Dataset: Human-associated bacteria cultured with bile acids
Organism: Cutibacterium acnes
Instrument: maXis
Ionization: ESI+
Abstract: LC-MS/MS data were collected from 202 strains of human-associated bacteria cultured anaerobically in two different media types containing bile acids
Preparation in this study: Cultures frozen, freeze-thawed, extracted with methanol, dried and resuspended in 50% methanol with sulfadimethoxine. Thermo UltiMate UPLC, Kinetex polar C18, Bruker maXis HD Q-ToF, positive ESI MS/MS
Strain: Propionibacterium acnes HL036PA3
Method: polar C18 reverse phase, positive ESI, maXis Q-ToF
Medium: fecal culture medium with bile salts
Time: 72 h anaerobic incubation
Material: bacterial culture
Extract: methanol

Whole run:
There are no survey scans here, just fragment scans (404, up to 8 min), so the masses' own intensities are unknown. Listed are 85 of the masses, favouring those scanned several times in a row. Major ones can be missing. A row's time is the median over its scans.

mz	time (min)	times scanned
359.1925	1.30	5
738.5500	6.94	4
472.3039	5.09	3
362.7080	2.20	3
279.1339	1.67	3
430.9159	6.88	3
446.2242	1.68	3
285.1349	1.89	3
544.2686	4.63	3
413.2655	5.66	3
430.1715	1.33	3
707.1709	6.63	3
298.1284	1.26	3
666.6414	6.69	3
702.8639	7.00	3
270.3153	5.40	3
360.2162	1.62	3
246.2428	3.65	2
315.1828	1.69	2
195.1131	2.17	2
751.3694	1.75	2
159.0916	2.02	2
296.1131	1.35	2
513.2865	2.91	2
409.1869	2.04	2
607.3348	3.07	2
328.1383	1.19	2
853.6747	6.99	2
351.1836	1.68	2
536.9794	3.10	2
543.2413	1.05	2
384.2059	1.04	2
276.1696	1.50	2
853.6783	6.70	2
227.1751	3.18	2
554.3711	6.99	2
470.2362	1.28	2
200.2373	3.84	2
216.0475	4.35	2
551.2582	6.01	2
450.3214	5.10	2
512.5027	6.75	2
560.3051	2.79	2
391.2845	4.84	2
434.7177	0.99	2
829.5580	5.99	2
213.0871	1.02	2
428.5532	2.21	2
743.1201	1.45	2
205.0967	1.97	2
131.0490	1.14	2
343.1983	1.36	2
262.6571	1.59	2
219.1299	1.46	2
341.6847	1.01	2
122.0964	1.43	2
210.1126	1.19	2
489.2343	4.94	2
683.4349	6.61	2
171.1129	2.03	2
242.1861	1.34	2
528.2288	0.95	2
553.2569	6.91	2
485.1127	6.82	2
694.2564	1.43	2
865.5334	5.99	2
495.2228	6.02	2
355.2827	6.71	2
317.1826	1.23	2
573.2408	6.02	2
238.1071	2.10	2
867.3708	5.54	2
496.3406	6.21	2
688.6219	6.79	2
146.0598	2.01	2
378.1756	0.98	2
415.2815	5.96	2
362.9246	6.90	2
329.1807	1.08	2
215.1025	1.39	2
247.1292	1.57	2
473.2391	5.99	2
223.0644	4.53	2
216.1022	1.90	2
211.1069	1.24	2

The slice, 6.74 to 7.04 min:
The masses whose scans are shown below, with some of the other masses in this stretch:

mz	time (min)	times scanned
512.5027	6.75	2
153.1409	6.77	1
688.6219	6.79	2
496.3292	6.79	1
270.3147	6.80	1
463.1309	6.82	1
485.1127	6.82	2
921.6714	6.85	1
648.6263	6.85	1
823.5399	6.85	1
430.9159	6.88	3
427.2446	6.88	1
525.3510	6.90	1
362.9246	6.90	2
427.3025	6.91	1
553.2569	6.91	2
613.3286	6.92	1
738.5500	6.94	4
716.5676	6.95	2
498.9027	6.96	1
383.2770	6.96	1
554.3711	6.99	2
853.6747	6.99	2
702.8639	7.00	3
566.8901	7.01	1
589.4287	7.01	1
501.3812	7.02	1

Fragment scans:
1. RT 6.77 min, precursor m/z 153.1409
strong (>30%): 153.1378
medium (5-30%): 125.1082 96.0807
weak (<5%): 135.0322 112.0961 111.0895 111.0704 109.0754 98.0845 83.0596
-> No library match. No formula scored well. Fragments with one fitting formula: 125.1082 C7H13N2+.

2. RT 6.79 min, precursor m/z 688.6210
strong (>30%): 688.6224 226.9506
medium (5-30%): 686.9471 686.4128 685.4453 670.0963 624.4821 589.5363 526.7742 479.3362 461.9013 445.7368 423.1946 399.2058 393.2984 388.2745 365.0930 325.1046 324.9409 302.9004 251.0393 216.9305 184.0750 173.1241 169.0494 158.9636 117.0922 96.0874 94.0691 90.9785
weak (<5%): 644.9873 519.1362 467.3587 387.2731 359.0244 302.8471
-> The ion is C42H83NNaO4+. Another ion of the same compound would help confirm this.

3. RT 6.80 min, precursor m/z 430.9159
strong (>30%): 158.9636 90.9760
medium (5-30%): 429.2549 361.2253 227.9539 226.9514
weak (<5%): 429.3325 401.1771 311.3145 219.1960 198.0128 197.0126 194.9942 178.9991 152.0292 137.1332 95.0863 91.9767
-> Reads as salt cluster ion. Estimated probability 0.84.

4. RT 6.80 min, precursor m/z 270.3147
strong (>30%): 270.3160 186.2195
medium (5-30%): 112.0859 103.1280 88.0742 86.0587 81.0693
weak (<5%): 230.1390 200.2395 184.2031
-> Tentative composition C18H40N+.

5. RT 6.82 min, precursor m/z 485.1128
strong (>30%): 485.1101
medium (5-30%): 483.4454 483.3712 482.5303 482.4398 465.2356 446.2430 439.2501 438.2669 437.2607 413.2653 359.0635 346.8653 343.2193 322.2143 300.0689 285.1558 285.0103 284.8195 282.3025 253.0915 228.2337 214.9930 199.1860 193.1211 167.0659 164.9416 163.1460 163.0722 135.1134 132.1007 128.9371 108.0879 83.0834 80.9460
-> Tentative composition C23H21F3N2NaO3S+. Another ion of the same compound would help confirm this.

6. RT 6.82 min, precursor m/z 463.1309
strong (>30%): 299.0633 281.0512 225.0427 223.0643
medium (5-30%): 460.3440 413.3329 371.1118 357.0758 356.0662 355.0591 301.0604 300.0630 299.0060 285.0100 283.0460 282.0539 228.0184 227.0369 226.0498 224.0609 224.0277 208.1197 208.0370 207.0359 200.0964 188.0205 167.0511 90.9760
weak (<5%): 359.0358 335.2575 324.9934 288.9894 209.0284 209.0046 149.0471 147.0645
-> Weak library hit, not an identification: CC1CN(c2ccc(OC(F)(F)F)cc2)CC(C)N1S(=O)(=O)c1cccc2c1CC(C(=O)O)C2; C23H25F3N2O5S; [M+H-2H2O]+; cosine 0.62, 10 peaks. No formula scored well.

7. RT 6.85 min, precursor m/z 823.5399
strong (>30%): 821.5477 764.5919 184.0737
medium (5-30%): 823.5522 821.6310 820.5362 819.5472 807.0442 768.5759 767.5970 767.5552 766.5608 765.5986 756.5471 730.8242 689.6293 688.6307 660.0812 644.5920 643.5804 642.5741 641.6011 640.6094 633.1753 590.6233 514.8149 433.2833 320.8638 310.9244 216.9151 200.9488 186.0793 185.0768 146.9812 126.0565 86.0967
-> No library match. No formula scored well. Fragments with one fitting formula: 86.0967 C5H12N+.

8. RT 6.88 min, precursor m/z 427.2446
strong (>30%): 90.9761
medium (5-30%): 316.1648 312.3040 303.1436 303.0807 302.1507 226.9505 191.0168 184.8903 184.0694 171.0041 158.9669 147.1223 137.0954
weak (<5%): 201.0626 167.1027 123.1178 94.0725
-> Tentative composition C24H36NaO5+. This scan alone may not settle the call. Much of the strong signal is not assigned to this ion.

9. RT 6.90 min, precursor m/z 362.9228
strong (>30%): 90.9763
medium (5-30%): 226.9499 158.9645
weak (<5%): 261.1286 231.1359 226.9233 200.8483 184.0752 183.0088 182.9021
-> Reads as salt cluster ion. Estimated probability 0.80.

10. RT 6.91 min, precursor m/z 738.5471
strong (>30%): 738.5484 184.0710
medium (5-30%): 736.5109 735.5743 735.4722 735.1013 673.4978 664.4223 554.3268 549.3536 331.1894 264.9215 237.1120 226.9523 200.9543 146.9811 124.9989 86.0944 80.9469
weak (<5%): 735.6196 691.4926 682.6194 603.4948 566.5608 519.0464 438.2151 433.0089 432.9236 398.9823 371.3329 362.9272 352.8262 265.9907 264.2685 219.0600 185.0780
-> Tentative composition C42H77NO7P+. This scan alone may not settle the call.

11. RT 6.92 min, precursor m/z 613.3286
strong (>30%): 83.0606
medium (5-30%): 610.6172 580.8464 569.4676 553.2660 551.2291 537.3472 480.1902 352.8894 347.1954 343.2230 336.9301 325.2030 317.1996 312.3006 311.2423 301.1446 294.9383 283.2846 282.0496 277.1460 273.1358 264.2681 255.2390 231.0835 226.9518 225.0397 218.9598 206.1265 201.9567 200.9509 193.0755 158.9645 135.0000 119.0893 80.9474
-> Tentative composition C34H37N12+. This scan alone may not settle the call.

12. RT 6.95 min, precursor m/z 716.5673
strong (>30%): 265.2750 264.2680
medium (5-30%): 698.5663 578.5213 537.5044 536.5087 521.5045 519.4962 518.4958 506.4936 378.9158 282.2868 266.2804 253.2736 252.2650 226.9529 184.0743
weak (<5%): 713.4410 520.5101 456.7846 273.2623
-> A weak lead: HexCer 34:1;O3, C40H77NO9, [M+H]+. This scan alone may not settle the call. Estimated probability 0.69.
Peaks: 264.2680 C18H34N+ | 506.4936 C33H64NO2+ | 518.4958 C34H64NO2+ loss of C6H14O7 | 520.5101 C34H66NO2+ loss of C6H12O7 | 537.5044 C38H65O+

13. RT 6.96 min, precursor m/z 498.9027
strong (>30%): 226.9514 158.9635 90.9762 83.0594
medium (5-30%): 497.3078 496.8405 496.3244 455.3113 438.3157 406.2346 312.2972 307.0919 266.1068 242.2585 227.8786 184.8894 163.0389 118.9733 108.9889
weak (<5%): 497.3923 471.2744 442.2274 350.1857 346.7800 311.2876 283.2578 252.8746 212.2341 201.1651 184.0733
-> Reads as salt cluster ion. Estimated probability 0.80.

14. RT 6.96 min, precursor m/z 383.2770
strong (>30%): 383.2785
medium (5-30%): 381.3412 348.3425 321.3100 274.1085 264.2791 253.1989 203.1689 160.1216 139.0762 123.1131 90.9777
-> Tentative composition C22H39O5+. This scan alone may not settle the call.

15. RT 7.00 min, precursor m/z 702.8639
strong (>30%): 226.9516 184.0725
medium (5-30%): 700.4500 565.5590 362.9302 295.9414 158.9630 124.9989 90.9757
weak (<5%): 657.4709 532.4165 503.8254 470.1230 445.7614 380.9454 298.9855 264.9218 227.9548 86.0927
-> Reads as salt cluster ion. This scan alone may not settle the call. Estimated probability 0.85.

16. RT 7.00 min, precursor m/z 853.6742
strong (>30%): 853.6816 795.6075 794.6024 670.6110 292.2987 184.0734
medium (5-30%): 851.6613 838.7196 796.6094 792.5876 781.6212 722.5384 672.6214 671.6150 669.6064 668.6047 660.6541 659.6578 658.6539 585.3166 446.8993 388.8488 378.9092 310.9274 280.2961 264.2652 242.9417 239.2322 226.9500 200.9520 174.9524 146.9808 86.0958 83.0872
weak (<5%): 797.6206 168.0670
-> C47H95N2NaO7P+; most likely C47H95N2O7P as [M+Na]+. No structure assigned. Estimated probability 0.76. Class: Sphingolipids.
Peaks: 86.0958 C5H12N+ | 264.2652 C16H35NNa+ | 668.6047 C39H84NNaO3P+ loss of C8H11NO4 | 794.6024 C44H86NNaO7P+ loss of C3H9N | 853.6816 C47H95N2NaO7P+ precursor

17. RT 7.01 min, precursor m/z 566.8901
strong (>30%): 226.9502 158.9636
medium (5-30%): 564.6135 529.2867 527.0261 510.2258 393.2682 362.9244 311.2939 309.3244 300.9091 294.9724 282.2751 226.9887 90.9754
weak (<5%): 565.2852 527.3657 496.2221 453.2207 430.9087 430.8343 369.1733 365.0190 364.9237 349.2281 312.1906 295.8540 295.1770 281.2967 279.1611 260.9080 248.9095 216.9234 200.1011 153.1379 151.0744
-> Reads as salt cluster ion. This scan alone may not settle the call. Estimated probability 0.80.

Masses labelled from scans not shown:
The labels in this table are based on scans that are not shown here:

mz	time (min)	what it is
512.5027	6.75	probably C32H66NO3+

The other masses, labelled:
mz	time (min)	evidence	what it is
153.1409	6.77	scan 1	no label
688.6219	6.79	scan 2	probably C42H83NNaO4+
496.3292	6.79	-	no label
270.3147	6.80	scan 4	tentatively C18H40N+
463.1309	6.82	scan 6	no label
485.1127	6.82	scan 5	tentatively C23H21F3N2NaO3S+
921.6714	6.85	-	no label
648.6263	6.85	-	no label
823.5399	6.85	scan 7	no label
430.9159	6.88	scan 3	probably a salt cluster ion
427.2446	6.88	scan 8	tentatively C24H36NaO5+ (the spectrum may be mixed)
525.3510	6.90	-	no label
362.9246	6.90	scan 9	probably a salt cluster ion
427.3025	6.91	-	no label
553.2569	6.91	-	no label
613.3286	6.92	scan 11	tentatively C34H37N12+
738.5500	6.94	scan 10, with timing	tentatively C42H77NO7P+, though it may just be [M+Na]+ of the molecule that gives 716.5676 (tentatively HexCer 34:1;O3)
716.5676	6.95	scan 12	tentatively HexCer 34:1;O3, C40H77NO9 [M+H]+
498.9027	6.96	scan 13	probably a salt cluster ion
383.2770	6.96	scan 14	tentatively C22H39O5+
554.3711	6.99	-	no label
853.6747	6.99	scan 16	probably C47H95N2O7P [M+Na]+
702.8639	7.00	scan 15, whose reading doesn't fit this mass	no label
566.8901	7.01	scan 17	probably a salt cluster ion
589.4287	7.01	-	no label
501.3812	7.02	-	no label